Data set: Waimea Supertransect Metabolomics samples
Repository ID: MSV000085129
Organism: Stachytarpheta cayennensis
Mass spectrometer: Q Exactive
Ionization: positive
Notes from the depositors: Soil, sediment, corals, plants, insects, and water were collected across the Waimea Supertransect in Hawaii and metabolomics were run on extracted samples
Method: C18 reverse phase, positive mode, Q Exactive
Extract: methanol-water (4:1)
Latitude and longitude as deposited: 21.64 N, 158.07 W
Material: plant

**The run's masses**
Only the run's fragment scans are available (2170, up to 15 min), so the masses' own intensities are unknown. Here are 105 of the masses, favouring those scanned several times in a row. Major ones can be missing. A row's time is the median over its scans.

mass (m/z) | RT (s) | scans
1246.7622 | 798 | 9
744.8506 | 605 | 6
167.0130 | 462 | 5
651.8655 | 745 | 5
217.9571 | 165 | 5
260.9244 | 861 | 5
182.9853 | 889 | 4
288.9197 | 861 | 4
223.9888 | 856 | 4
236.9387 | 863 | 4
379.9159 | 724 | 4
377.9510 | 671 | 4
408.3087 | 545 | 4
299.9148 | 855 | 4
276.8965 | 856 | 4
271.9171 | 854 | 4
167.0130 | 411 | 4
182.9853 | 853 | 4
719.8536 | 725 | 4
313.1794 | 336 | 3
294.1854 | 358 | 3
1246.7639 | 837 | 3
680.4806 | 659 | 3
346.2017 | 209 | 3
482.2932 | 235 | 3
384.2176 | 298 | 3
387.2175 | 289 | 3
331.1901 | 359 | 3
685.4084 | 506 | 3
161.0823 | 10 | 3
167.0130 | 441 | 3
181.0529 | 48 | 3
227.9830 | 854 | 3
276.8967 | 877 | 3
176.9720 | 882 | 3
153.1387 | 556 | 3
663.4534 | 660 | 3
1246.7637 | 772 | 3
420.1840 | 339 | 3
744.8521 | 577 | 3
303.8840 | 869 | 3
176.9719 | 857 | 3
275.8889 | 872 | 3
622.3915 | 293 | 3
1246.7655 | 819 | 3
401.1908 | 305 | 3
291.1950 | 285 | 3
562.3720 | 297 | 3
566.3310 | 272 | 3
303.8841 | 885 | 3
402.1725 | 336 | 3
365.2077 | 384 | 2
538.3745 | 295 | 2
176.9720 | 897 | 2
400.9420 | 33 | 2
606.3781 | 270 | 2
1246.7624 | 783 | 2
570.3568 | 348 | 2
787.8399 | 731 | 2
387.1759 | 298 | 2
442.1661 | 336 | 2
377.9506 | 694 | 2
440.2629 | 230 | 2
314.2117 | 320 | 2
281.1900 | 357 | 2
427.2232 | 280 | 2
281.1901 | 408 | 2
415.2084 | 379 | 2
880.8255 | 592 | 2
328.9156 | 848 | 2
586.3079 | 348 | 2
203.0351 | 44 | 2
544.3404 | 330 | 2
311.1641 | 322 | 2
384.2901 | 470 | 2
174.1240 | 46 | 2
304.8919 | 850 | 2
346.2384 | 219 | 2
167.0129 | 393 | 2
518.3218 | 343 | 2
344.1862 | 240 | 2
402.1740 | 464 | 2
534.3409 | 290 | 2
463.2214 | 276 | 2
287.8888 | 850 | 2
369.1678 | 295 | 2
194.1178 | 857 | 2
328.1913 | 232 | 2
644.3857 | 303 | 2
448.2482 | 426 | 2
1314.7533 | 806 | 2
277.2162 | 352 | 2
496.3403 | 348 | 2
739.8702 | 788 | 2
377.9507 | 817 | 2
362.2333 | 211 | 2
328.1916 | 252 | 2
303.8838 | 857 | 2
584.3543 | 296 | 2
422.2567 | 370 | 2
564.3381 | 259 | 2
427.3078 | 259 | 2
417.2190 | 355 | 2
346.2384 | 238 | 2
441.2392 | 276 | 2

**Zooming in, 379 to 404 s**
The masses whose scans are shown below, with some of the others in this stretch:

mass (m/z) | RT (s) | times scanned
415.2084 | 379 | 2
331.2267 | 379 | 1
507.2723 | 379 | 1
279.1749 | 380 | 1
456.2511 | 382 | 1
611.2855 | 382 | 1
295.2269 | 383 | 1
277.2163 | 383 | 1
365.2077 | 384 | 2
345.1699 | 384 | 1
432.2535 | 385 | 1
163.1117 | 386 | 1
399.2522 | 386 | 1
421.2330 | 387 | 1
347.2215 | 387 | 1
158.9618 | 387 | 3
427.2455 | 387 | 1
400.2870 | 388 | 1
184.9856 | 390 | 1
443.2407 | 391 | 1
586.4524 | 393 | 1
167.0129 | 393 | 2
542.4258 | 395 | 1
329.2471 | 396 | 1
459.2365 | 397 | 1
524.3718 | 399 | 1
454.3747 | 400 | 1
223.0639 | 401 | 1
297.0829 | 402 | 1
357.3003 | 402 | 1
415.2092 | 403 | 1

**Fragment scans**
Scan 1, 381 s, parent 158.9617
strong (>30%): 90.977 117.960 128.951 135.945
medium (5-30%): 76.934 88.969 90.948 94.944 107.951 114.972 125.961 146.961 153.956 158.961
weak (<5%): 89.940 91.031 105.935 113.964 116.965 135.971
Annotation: Reads as salt cluster ion.

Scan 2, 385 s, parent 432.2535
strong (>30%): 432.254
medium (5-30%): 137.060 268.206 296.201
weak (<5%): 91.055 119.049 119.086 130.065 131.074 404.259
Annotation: Formula C28H33NO3 ([M+H]+), rings plus double bonds: 13. No structure assigned.
Peaks: m/z 432.254 C28H34NO3+ precursor; m/z 404.259 C27H34NO2+ (loss of CO); m/z 296.201 C20H26NO+ (loss of C8H8O2); m/z 268.206 C19H26N+ (loss of C9H8O3); m/z 137.060 C8H9O2+; m/z 130.065 C9H8N+; m/z 119.086 C9H11+; m/z 119.049 C8H7O+; m/z 91.055 C7H7+

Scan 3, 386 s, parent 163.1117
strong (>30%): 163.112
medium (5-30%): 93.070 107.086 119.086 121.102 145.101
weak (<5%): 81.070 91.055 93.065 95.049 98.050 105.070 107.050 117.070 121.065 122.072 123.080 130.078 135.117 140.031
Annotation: The ion is C11H15O+.
Peaks: m/z 163.112 C11H15O+ precursor; m/z 145.101 C11H13+ (loss of H2O); m/z 135.117 C10H15+ (loss of CO); m/z 130.078 C10H10+•; m/z 121.102 C9H13+ (loss of C2H2O); m/z 121.065 C8H9O+ (loss of C3H6); m/z 119.086 C9H11+ (loss of C2H4O); m/z 117.070 C9H9+ (loss of C2H6O); m/z 107.086 C8H11+ (loss of C3H4O); m/z 107.050 C7H7O+ (loss of C4H8); m/z 105.070 C8H9+ (loss of C3H6O); m/z 95.049 C6H7O+ (loss of C5H8); m/z 93.070 C7H9+ (loss of C4H6O); m/z 91.055 C7H7+ (loss of C4H8O); m/z 81.070 C6H9+ (loss of C5H6O)

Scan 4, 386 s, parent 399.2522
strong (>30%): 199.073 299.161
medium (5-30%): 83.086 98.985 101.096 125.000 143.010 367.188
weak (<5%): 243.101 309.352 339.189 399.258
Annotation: C18H39O7P, [M+H]+: Tri(butoxyethyl)phosphate or an isomer (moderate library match). CCCCOCCOP(=O)(OCCOCCCC)OCCOCCCC. (Organic acids and derivatives > Organic phosphoric acids and derivatives).
Peaks: m/z 299.161 C12H28O6P+ (loss of C6H12O); m/z 243.101 C8H20O6P+ (loss of C10H20O); m/z 199.073 C6H16O5P+; m/z 143.010 C2H8O5P+; m/z 125.000 C2H6O4P+; m/z 101.096 C6H13O+; m/z 98.985 H4O4P+; m/z 83.086 C6H11+

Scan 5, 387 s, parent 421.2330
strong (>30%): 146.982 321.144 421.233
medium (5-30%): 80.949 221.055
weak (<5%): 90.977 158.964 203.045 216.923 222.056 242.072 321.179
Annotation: Comes out with scan 4, and the two masses fit one molecule, C18H39O7P, as [M+H]+ there and [M+Na]+ here. The ion is then C18H39NaO7P+.
Peaks: m/z 421.233 C18H39NaO7P+ precursor; m/z 321.144 C12H27NaO6P+ (loss of C6H12O); m/z 221.055 C6H15NaO5P+; m/z 203.045 C6H13NaO4P+; m/z 146.982 C2H5NaO4P+
Structure candidates for C18H39O7P [M+Na]+, most likely first: Tri(butoxyethyl)phosphate, CCCCOCCOP(=O)(OCCOCCCC)OCCOCCCC (0.17); not listed (0.83)

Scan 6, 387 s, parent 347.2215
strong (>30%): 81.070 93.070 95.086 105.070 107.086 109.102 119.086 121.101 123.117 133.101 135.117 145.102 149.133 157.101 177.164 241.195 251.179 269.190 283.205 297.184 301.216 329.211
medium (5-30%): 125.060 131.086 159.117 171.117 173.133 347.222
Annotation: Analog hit: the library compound | COC(=O)C1(C)CCCC2(C)C3CCC4CC3(CCC12)CC4C(=O)O | [M+H]+ | delta -2.0157 | -H2. 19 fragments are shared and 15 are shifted. Formula C21H30O4, [M+H]+. Treat the relationship as a lead only.
Peaks: m/z 347.222 C21H31O4+ precursor; m/z 329.211 C21H29O3+ (loss of H2O); m/z 301.216 C20H29O2+ (loss of CH2O2); m/z 269.190 C19H25O+ (loss of C2H6O3); m/z 173.133 C13H17+ (loss of C8H14O4); m/z 171.117 C13H15+ (loss of C8H16O4); m/z 159.117 C12H15+ (loss of C9H16O4); m/z 157.101 C12H13+ (loss of C9H18O4); m/z 149.133 C11H17+ (loss of C10H14O4); m/z 145.102 C11H13+; m/z 135.117 C10H15+; m/z 133.101 C10H13+; m/z 131.086 C10H11+; m/z 123.117 C9H15+; m/z 121.101 C9H13+; m/z 119.086 C9H11+; m/z 109.102 C8H13+; m/z 107.086 C8H11+; m/z 105.070 C8H9+; m/z 95.086 C7H11+; m/z 93.070 C7H9+; m/z 81.070 C6H9+

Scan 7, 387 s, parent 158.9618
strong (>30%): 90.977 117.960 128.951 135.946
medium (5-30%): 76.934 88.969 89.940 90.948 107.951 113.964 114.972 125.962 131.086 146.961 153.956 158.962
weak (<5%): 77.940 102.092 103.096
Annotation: Reads as salt cluster ion.

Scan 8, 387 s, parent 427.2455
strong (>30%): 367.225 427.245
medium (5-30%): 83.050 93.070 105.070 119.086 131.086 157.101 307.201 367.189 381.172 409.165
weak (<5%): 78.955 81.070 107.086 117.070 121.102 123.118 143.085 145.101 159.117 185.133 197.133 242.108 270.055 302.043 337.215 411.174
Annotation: Ion C24H36NaO5+, likely [M+Na]+ of C24H36O5; structure open.
Peaks: m/z 427.245 C24H36NaO5+ precursor; m/z 367.225 C22H32NaO3+ (loss of C2H4O2); m/z 367.189 C21H28NaO4+ (loss of C3H8O); m/z 337.215 C21H30NaO2+ (loss of C3H6O3); m/z 197.133 C15H17+; m/z 185.133 C14H17+; m/z 159.117 C12H15+; m/z 157.101 C12H13+; m/z 145.101 C11H13+; m/z 143.085 C11H11+; m/z 131.086 C10H11+; m/z 123.118 C9H15+; m/z 121.102 C9H13+; m/z 119.086 C9H11+; m/z 117.070 C9H9+; m/z 107.086 C8H11+; m/z 105.070 C8H9+; m/z 93.070 C7H9+; m/z 83.050 C5H7O+; m/z 81.070 C6H9+
Structure candidates for C24H36O5 [M+Na]+, most likely first: C=CC1=CCC2C(C(OC(C)=O)CC3C(C)(C)C(OC(C)=O)CCC23C)C1(C)O (0.09); CC(=O)OC1CC2C3(CCC4C(C)(C)CCC(OC(C)=O)C42C)CC1(C)C1OC13 (0.07); not listed (0.84)

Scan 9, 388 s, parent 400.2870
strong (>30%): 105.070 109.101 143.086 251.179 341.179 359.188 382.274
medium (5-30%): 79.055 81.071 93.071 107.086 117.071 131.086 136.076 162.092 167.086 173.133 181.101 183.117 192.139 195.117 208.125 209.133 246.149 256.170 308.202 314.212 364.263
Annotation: By mass alone: 173.133 C13H17+, 143.086 C11H11+, 131.086 C10H11+, 117.071 C9H9+, 109.101 C8H13+, 107.086 C8H11+, 105.070 C8H9+, 93.071 C7H9+, 81.071 C6H9+, 79.055 C6H7+.

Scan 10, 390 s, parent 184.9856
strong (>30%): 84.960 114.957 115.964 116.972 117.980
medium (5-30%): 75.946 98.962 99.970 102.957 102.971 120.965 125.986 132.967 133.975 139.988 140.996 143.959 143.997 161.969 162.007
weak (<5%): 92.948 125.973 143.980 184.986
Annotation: Reads as inorganic or metal-containing ion.

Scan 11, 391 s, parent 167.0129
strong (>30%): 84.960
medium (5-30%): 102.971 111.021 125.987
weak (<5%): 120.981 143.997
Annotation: Reads as inorganic or metal-containing ion.

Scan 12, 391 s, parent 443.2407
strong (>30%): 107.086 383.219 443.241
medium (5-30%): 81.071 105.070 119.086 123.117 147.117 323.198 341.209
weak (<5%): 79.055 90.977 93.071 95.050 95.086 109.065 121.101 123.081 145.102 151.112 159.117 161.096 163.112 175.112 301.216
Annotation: Ion C24H36NaO6+, likely [M+Na]+ of C24H36O6; structure open.
Peaks: m/z 443.241 C24H36NaO6+ precursor; m/z 383.219 C22H32NaO4+ (loss of C2H4O2); m/z 341.209 C20H30NaO3+ (loss of C4H6O3); m/z 323.198 C20H28NaO2+ (loss of C4H8O4); m/z 147.117 C11H15+; m/z 123.117 C9H15+; m/z 121.101 C9H13+; m/z 119.086 C9H11+; m/z 109.065 C7H9O+; m/z 107.086 C8H11+; m/z 105.070 C8H9+; m/z 93.071 C7H9+; m/z 81.071 C6H9+

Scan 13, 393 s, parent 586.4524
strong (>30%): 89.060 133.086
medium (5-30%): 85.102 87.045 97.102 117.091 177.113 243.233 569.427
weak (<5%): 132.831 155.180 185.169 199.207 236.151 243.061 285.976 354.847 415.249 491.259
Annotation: [M+NH4]+ of C29H60O10; a weak lead is CCCCCCCCCCCOCCOCCOCCOCCOCCOCCOCCOCCOCCO or something close to it.
Peaks: m/z 569.427 C29H61O10+ (loss of NH3); m/z 243.233 C15H31O2+; m/z 177.113 C8H17O4+; m/z 133.086 C6H13O3+; m/z 117.091 C6H13O2+; m/z 97.102 C7H13+; m/z 89.060 C4H9O2+; m/z 87.045 C4H7O2+; m/z 85.102 C6H13+

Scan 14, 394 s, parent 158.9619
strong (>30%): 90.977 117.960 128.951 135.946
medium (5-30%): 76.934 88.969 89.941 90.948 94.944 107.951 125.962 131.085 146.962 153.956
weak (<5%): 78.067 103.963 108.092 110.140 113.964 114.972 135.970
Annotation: Reads as salt cluster ion.

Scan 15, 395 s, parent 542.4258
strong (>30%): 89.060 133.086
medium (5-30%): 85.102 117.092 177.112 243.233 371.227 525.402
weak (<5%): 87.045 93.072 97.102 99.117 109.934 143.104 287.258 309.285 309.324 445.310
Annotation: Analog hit: Polidocanol | CCCCCCCCCCCCOCCOCCOCCOCCOCCOCCOCCOCCOCCO | [M+NH4]+ | delta -58.0419 | -C3H6O. 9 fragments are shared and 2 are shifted. Likely C27H56O9, observed as [M+NH4]+. The formula is firmer than the structure.
Peaks: m/z 525.402 C27H57O9+ (loss of NH3); m/z 371.227 C16H35O9+ (loss of C11H25N); m/z 243.233 C15H31O2+; m/z 177.112 C8H17O4+; m/z 133.086 C6H13O3+; m/z 117.092 C6H13O2+; m/z 99.117 C7H15+; m/z 97.102 C7H13+; m/z 89.060 C4H9O2+; m/z 87.045 C4H7O2+; m/z 85.102 C6H13+

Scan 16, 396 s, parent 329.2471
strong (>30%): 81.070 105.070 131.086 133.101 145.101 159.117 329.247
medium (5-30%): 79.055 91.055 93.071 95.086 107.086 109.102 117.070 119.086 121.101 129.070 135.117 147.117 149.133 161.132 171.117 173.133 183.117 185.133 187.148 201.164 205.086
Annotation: Likely the lipid FA 22:5;O (C22H34O3, [M+H-H2O]+).
Peaks: m/z 329.247 C22H33O2+ precursor; m/z 201.164 C15H21+ (loss of C7H12O2); m/z 187.148 C14H19+ (loss of C8H14O2); m/z 185.133 C14H17+ (loss of C8H16O2); m/z 183.117 C14H15+ (loss of C8H18O2); m/z 173.133 C13H17+ (loss of C9H16O2); m/z 171.117 C13H15+ (loss of C9H18O2); m/z 161.132 C12H17+ (loss of C10H16O2); m/z 159.117 C12H15+ (loss of C10H18O2); m/z 149.133 C11H17+ (loss of C11H16O2); m/z 147.117 C11H15+ (loss of C11H18O2); m/z 145.101 C11H13+ (loss of C11H20O2); m/z 135.117 C10H15+ (loss of C12H18O2); m/z 133.101 C10H13+ (loss of C12H20O2); m/z 131.086 C10H11+ (loss of C12H22O2); m/z 129.070 C10H9+; m/z 121.101 C9H13+; m/z 119.086 C9H11+; m/z 117.070 C9H9+; m/z 109.102 C8H13+; m/z 107.086 C8H11+; m/z 105.070 C8H9+; m/z 95.086 C7H11+; m/z 93.071 C7H9+; m/z 91.055 C7H7+; m/z 81.070 C6H9+; m/z 79.055 C6H7+

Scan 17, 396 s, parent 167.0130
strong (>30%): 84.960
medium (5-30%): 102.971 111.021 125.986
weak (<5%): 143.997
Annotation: Reads as inorganic or metal-containing ion.

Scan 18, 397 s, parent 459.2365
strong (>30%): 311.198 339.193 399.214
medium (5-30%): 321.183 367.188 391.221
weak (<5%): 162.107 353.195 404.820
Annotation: Ion C24H36NaO7+, likely [M+Na]+ of C24H36O7; structure open. Likely class: Prenol lipids.
Peaks: m/z 399.214 C22H32NaO5+ (loss of C2H4O2); m/z 367.188 C21H28NaO4+ (loss of C3H8O3); m/z 339.193 C20H28NaO3+ (loss of C4H8O4); m/z 321.183 C20H26NaO2+ (loss of C4H10O5); m/z 311.198 C19H28NaO2+ (loss of C5H8O5)

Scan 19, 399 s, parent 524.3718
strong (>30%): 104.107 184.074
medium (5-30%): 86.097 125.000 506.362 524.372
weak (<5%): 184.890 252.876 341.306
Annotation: Lipid: LPC 18:0 (C26H54NO7P, [M+H]+).
Peaks: m/z 524.372 C26H55NO7P+ precursor; m/z 506.362 C26H53NO6P+ (loss of H2O); m/z 184.074 C5H15NO4P+; m/z 125.000 C2H6O4P+; m/z 104.107 C5H14NO+; m/z 86.097 C5H12N+

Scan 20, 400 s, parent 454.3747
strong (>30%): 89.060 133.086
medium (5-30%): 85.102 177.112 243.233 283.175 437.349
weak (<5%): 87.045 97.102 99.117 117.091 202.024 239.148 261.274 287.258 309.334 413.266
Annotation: [M+NH4]+ of C23H48O7; a weak lead is CCCCCCCCCCCOCCOCCOCCOCCOCCOCCO or something close to it. Likely class: Organooxygen compounds.
Peaks: m/z 437.349 C23H49O7+ (loss of NH3); m/z 243.233 C15H31O2+; m/z 177.112 C8H17O4+; m/z 133.086 C6H13O3+; m/z 89.060 C4H9O2+; m/z 85.102 C6H13+

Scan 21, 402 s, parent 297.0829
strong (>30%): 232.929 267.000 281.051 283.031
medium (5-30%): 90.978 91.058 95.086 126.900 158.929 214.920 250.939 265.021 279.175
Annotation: Reads as siloxane background ion. This scan alone may not settle the call.

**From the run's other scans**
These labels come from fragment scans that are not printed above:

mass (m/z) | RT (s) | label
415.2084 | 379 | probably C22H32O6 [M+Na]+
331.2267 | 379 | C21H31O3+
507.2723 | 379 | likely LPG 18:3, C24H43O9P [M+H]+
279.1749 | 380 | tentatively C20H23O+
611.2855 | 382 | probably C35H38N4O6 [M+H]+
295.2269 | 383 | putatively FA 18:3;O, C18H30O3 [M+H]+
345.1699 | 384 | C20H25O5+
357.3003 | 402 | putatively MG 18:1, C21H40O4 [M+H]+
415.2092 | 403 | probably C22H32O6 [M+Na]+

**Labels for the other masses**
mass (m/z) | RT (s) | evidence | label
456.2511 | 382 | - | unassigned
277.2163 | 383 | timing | probably [M+H-H2O]+ of the molecule that gives 295.2269 (putatively FA 18:3;O)
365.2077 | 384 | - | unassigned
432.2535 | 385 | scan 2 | probably C28H33NO3 [M+H]+
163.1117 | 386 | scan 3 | C11H15O+
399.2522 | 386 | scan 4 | tentatively Tri(butoxyethyl)phosphate or an isomer, C18H39O7P [M+H]+, usually a lab contaminant
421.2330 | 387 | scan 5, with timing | probably [M+Na]+ of the molecule that gives 399.2522 (tentatively Tri(butoxyethyl)phosphate or an isomer), usually a lab contaminant
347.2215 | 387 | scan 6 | probably C21H30O4 [M+H]+
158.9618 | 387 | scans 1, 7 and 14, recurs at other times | probably a salt cluster ion (perhaps background, or a peak's tail)
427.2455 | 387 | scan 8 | probably C24H36O5 [M+Na]+
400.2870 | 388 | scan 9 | unassigned
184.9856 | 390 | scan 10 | probably an inorganic or metal-containing ion
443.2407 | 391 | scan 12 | probably C24H36O6 [M+Na]+
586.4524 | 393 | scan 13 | tentatively CCCCCCCCCCCOCCOCCOCCOCCOCCOCCOCCOCCOCCO or an isomer, C29H60O10 [M+NH4]+, usually a lab contaminant
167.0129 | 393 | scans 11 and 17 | probably an inorganic or metal-containing ion
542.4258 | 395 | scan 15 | probably C27H56O9 [M+NH4]+
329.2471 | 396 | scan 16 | likely FA 22:5;O, C22H34O3 [M+H-H2O]+
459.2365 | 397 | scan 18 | probably C24H36O7 [M+Na]+
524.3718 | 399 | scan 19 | LPC 18:0, C26H54NO7P [M+H]+
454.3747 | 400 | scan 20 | tentatively CCCCCCCCCCCOCCOCCOCCOCCOCCOCCO or an isomer, C23H48O7 [M+NH4]+, usually a lab contaminant
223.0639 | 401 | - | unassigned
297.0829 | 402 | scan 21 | probably a siloxane background ion

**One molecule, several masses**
- At 383 s, 2 masses probably come from one molecule, putatively FA 18:3;O (C18H30O3): 295.2269 [M+H]+ and 277.2163 [M+H-H2O]+.
- At 386 s, 2 masses probably come from one molecule, tentatively Tri(butoxyethyl)phosphate or an isomer (C18H39O7P), usually a lab contaminant: 399.2522 [M+H]+ and 421.2330 [M+Na]+.